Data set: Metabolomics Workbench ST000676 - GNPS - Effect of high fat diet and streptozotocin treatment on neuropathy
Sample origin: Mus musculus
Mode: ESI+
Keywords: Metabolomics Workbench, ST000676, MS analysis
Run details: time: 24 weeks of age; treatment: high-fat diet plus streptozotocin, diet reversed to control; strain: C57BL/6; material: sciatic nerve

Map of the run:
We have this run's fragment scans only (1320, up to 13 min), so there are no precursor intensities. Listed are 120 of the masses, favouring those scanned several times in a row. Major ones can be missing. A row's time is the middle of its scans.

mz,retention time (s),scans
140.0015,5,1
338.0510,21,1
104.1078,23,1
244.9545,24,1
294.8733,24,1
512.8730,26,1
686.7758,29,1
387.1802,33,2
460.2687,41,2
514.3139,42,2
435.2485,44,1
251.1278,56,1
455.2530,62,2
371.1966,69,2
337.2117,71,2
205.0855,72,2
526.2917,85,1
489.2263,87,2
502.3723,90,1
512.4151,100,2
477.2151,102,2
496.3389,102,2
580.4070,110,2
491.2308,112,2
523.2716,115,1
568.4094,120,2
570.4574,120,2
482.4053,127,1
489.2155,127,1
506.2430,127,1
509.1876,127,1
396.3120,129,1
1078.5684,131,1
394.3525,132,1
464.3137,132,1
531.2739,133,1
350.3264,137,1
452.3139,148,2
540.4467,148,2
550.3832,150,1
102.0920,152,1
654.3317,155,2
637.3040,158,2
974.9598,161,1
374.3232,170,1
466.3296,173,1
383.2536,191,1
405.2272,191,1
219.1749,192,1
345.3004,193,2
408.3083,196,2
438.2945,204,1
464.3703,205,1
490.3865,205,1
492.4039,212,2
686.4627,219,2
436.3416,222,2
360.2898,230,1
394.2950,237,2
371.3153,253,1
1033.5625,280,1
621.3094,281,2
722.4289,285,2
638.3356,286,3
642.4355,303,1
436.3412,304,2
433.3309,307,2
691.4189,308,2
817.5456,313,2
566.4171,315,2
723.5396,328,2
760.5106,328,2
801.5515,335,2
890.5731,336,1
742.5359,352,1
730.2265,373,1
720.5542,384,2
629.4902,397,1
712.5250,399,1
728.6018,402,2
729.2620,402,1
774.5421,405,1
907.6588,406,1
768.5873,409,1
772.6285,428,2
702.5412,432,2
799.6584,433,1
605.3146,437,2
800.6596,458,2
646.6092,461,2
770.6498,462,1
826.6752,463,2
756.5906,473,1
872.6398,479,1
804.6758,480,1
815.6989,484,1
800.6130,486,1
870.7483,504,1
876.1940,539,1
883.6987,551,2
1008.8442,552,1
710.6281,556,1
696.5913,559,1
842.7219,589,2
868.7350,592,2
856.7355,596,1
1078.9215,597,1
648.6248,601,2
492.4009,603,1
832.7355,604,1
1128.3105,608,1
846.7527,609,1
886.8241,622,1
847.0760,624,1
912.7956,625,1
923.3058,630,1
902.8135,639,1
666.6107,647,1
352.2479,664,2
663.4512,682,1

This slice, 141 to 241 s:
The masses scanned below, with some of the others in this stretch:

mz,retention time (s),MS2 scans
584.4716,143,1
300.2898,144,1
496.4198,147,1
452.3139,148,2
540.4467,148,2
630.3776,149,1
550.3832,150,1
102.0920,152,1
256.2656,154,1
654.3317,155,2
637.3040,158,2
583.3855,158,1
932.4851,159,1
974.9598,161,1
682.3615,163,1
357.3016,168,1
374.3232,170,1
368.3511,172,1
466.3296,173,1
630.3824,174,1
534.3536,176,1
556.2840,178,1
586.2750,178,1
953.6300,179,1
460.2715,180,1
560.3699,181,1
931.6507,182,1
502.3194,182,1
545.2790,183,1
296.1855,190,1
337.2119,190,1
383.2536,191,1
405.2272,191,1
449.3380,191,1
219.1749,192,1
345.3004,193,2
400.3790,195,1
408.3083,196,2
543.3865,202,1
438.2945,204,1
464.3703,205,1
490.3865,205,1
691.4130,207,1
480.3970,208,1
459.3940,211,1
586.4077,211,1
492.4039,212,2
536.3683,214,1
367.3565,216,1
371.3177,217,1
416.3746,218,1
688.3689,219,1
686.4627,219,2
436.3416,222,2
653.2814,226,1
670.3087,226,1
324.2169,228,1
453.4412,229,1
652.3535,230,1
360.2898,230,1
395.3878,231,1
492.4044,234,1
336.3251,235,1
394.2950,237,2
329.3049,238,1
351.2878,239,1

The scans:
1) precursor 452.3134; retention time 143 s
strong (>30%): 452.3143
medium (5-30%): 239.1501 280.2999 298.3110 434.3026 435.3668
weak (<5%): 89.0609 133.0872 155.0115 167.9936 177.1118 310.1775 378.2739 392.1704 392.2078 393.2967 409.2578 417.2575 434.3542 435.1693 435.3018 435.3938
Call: Lipid LPE O-17:1 (C22H46NO6P, [M+H]+); chains and positions are not fixed.
Assigned peaks:
  452.3143 = C22H47NO6P+ (precursor)
  434.3026 = C22H45NO5P+
  310.1775 = C13H29NO5P+
  298.3110 = C19H40NO+
  280.2999 = C19H38N+
  155.0115 = C3H8O5P+

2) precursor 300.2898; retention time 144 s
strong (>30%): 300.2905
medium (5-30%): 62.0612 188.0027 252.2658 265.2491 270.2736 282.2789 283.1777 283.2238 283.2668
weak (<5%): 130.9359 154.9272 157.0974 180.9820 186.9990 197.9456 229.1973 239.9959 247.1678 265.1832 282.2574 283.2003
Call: Level 3: NAE 16:0 | C18H37NO2 | [M+H]+.
Assigned peaks:
  300.2905 = C18H38NO2+ (precursor)
  282.2789 = C18H36NO+
  62.0612 = C2H8NO+

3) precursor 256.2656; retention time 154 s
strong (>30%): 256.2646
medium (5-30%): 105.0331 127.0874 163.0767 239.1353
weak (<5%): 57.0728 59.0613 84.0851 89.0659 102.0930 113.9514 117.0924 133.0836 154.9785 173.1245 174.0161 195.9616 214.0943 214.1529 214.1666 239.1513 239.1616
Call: Unassigned.

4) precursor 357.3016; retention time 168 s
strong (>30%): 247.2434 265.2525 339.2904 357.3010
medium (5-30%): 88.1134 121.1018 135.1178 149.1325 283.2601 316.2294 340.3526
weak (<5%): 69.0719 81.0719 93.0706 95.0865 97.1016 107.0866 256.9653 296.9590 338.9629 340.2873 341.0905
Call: Lipid MG 18:1 (C21H40O4, [M+H]+); chains and positions are not fixed.
Assigned peaks:
  357.3010 = C21H41O4+ (precursor)
  339.2904 = C21H39O3+
  265.2525 = C18H33O+
  247.2434 = C18H31+
  149.1325 = C11H17+
  135.1178 = C10H15+
  121.1018 = C9H13+
  107.0866 = C8H11+
  97.1016 = C7H13+
  95.0865 = C7H11+
  93.0706 = C7H9+

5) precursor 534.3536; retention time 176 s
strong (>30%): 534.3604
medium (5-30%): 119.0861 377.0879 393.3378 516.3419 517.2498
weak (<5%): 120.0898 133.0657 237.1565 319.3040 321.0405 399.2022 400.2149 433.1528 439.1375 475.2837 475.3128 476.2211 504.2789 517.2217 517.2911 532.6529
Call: LPE 22:2, C27H52NO7P, [M+H]+; lysophosphatidylethanolamine by its class-specific fragments.
Assigned peaks:
  534.3604 = C27H53NO7P+ (precursor)
  516.3419 = C27H51NO6P+
  475.2837 = C24H44O7P+
  393.3378 = C25H45O3+
  133.0657 = C9H9O+
  119.0861 = C9H11+

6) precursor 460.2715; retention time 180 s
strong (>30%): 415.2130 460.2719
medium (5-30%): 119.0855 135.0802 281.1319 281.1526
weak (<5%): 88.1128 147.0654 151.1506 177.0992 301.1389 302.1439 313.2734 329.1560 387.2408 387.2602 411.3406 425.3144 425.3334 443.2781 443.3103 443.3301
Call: Tentative composition C26H38NO6+.
Assigned peaks:
  460.2719 = C26H38NO6+ (precursor)
  415.2130 = C24H31O6+
  281.1526 = C19H21O2+
  135.0802 = C9H11O+
  119.0855 = C9H11+

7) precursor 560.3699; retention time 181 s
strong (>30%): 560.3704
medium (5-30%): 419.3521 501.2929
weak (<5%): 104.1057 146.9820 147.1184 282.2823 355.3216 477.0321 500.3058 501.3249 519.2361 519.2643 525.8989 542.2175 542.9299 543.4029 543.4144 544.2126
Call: C27H56NNaO7P+; most likely C27H56NO7P as [M+Na]+. No structure assigned. A better scan would help confirm this.
Assigned peaks:
  560.3704 = C27H56NNaO7P+ (precursor)
  501.2929 = C24H47NaO7P+
  419.3521 = C25H48NaO3+
  355.3216 = C22H43O3+
  146.9820 = C2H5NaO4P+

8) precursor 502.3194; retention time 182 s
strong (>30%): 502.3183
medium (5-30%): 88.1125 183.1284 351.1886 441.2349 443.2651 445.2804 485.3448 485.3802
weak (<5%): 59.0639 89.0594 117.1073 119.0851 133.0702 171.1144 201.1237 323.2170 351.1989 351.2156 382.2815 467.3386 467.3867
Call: Low-mass fragments fit 119.0851 C9H11+, 89.0594 C4H9O2+, 88.1125 C5H14N+.

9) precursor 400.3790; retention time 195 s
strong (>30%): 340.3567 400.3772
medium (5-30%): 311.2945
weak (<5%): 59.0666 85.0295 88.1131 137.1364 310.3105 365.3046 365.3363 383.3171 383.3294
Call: Ion formula C24H50NO3+; adduct and structure open.
Assigned peaks:
  400.3772 = C24H50NO3+ (precursor)
  340.3567 = C22H46NO+
  311.2945 = C20H39O2+

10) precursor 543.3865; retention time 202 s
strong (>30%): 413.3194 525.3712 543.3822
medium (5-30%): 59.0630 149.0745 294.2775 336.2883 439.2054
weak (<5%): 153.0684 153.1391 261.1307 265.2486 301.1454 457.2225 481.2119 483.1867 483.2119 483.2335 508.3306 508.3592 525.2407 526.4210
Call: Tentative composition C29H55N2O5S+.
Possible structures for C29H54N2O5S [M+H]+ (probability):
  0.15 CCCCCCCCC=CCCCCCCCC(=O)SCCNC(=O)CCNC(=O)C(O)C(C)(C)CO (in silico)
  0.85 none of these
Assigned peaks:
  543.3822 = C29H55N2O5S+ (precursor)
  525.3712 = C29H53N2O4S+
  336.2883 = C21H38NO2+
  294.2775 = C19H36NO+
  149.0745 = C5H13N2OS+

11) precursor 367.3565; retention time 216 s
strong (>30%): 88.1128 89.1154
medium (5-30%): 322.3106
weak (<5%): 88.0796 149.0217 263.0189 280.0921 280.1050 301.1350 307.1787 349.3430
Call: Tentative composition C24H47O2+.

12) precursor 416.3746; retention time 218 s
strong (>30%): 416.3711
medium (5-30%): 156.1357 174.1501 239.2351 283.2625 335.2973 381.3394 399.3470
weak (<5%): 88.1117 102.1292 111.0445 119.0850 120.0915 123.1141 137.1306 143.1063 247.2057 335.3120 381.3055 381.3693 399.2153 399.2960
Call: Tentative composition C24H50NO4+.
Possible structures for C24H46O4 [M+NH4]+ (probability):
  0.27 Dilauroyl peroxide, CCCCCCCCCCCC(=O)OOC(=O)CCCCCCCCCCC
  0.03 2-octadecanoyloxyhexanoic acid, CCCCCCCCCCCCCCCCCC(=O)OC(CCCC)C(=O)O
  0.70 none of these
Assigned peaks:
  416.3711 = C24H50NO4+ (precursor)
  399.3470 = C24H47O4+
  381.3394 = C24H45O3+
  335.2973 = C22H39O2+
  283.2625 = C18H35O2+
  174.1501 = C9H20NO2+
  143.1063 = C8H15O2+
  119.0850 = C9H11+
  111.0445 = C6H7O2+
  88.1117 = C5H14N+

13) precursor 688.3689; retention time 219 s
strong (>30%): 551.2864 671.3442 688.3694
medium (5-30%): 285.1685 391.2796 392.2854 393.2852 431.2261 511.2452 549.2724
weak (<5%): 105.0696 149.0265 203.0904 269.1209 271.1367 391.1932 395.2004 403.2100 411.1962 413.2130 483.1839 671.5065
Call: Losses from the precursor: NH3 to 671.3442. Low-mass fragments fit 105.0696 C8H9+.

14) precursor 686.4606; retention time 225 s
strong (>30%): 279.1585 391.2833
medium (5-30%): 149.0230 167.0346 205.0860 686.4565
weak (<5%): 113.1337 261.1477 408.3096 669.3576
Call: Tentative composition C40H64NO8+. Another ion of the same compound would help confirm this.
Assigned peaks:
  686.4565 = C40H64NO8+ (precursor)
  408.3096 = C24H42NO4+
  391.2833 = C24H39O4+
  279.1585 = C16H23O4+
  205.0860 = C12H13O3+
  167.0346 = C8H7O4+
  149.0230 = C8H5O3+

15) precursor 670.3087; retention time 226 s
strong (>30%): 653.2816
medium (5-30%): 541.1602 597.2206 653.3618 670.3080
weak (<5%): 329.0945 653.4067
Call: Losses from the precursor: NH3 to 653.2816. Candidate ion formulas, none certain: C50H40NO+, score 0.11.

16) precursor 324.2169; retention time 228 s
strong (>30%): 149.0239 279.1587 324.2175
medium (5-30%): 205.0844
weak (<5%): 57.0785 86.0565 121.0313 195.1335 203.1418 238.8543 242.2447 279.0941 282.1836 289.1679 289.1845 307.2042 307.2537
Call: Tentative composition C18H30NO4+. A better scan would help confirm this.
Assigned peaks:
  324.2175 = C18H30NO4+ (precursor)
  279.1587 = C16H23O4+
  149.0239 = C8H5O3+

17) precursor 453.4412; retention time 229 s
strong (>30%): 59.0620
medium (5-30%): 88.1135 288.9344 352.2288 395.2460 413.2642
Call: Tentative composition C28H57N2O2+. Another ion of the same compound would help confirm this.

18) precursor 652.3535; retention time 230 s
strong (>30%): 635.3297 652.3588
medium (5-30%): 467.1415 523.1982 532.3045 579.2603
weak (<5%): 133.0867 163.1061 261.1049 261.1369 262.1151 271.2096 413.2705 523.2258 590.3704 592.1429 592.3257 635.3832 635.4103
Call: Tentative composition C34H56NO7P2+.
Assigned peaks:
  652.3588 = C34H56NO7P2+ (precursor)
  635.3297 = C34H53O7P2+
  579.2603 = C30H45O7P2+
  523.1982 = C26H37O7P2+
  467.1415 = C22H29O7P2+

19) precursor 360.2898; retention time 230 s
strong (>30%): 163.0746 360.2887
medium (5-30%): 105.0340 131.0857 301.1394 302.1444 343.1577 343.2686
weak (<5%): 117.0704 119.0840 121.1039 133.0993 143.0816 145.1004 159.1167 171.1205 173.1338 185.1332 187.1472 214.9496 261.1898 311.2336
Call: Tentative composition C23H38NO2+. A better scan would help confirm this.

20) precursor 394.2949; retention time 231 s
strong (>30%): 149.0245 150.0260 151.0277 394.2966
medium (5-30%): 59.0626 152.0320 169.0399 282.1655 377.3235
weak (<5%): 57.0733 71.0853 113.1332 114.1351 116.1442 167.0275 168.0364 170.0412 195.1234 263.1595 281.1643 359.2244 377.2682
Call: Low-mass fragments fit 116.1442 C7H18N+, 113.1332 C8H17+, 71.0853 C5H11+.

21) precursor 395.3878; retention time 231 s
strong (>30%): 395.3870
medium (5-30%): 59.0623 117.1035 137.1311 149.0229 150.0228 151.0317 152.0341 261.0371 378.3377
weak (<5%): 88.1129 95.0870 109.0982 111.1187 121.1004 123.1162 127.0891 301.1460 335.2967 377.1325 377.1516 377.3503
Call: Tentative composition C26H51O2+. A better scan would help confirm this.

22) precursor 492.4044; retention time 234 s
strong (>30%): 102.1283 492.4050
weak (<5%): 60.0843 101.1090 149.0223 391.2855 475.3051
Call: Tentative composition C30H54NO4+.
Assigned peaks:
  492.4050 = C30H54NO4+ (precursor)
  102.1283 = C6H16N+

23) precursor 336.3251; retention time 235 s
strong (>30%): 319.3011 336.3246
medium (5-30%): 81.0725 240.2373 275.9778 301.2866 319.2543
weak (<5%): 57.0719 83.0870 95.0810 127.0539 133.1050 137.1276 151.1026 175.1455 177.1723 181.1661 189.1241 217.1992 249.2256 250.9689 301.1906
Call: Tentative composition C22H42NO+.

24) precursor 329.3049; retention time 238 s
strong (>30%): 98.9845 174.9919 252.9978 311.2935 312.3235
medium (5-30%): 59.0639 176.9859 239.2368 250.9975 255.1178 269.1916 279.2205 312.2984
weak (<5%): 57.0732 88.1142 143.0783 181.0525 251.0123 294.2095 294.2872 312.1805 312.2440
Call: C20H41O3+; most likely C20H40O3 as [M+H]+. No structure assigned.

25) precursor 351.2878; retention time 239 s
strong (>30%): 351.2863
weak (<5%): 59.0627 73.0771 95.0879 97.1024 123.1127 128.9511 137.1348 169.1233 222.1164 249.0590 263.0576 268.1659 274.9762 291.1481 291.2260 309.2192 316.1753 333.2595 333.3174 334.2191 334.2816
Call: Appears at about the same time as scan 24, and the two masses fit one molecule, C20H40O3, as [M+H]+ there and [M+Na]+ here. The ion is then C20H40NaO3+.

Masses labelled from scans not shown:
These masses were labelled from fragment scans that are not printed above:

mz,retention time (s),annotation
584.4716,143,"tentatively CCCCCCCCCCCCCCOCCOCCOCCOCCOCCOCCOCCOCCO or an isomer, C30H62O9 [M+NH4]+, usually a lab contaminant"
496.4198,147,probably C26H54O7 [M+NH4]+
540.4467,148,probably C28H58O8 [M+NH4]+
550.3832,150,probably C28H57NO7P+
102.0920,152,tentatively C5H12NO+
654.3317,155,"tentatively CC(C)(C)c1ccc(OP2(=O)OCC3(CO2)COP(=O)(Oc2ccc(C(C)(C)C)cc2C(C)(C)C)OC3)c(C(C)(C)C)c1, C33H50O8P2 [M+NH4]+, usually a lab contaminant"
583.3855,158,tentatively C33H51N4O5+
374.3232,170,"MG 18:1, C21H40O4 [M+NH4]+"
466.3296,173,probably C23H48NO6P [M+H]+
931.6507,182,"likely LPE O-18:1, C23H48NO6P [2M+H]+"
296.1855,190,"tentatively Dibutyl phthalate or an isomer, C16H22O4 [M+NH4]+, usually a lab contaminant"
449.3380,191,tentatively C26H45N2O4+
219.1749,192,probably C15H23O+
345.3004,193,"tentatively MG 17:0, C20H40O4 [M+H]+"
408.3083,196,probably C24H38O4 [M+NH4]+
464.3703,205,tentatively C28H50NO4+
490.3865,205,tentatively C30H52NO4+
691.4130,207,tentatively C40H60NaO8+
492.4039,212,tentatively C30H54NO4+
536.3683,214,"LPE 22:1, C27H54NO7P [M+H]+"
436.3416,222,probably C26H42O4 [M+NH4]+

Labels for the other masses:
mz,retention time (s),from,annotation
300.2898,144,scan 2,"NAE 16:0, C18H37NO2 [M+H]+"
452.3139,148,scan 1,"LPE O-17:1, C22H46NO6P [M+H]+"
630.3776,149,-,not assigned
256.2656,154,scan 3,not assigned
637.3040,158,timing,"probably [M+H]+ of the molecule that gives 654.3317 (C33H50O8P2), usually a lab contaminant"
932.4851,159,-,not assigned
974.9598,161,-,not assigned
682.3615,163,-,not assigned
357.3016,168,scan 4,"MG 18:1, C21H40O4 [M+H]+"
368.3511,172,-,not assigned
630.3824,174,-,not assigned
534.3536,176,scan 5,"LPE 22:2, C27H52NO7P [M+H]+"
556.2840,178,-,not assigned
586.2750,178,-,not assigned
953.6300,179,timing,probably [2M+Na]+ of the molecule that gives 931.6507 (likely LPE O-18:1)
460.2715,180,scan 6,tentatively C26H38NO6+
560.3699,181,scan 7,probably C27H56NO7P [M+Na]+
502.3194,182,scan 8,not assigned
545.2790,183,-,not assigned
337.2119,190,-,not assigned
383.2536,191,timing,probably [M+K]+ of the molecule that gives 345.3004 (tentatively MG 17:0)
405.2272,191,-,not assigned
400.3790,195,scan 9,C24H50NO3+
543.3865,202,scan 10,tentatively C29H55N2O5S+
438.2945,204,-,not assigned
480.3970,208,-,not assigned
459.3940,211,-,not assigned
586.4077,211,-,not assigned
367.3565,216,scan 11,tentatively C24H47O2+
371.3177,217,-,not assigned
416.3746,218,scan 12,tentatively C24H50NO4+
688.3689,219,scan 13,not assigned
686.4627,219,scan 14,tentatively C40H64NO8+
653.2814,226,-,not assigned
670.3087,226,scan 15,not assigned
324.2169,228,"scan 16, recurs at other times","tentatively C18H30NO4+ (perhaps background, or a peak's tail)"
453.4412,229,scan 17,tentatively C28H57N2O2+
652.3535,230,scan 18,tentatively C34H56NO7P2+
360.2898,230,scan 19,tentatively C23H38NO2+
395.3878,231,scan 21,tentatively C26H51O2+
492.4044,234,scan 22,tentatively C30H54NO4+
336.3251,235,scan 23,tentatively C22H42NO+
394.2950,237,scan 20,not assigned
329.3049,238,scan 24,probably C20H40O3 [M+H]+
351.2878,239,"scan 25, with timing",probably [M+Na]+ of the molecule that gives 329.3049 (C20H40O3)

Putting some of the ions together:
- At 155 s, 2 masses probably come from one molecule, tentatively CC(C)(C)c1ccc(OP2(=O)OCC3(CO2)COP(=O)(Oc2ccc(C(C)(C)C)cc2C(C)(C)C)OC3)c(C(C)(C)C)c1 (C33H50O8P2), usually a lab contaminant: 654.3317 [M+NH4]+ and 637.3040 [M+H]+.
- At 182 s, 2 masses probably come from one molecule, likely LPE O-18:1 (C23H48NO6P): 931.6507 [2M+H]+ and 953.6300 [2M+Na]+.
- At 193 s, 2 masses probably come from one molecule, tentatively MG 17:0 (C20H40O4): 345.3004 [M+H]+ and 383.2536 [M+K]+.
- At 238 s, 2 masses probably come from one molecule, C20H40O3: 329.3049 [M+H]+ and 351.2878 [M+Na]+.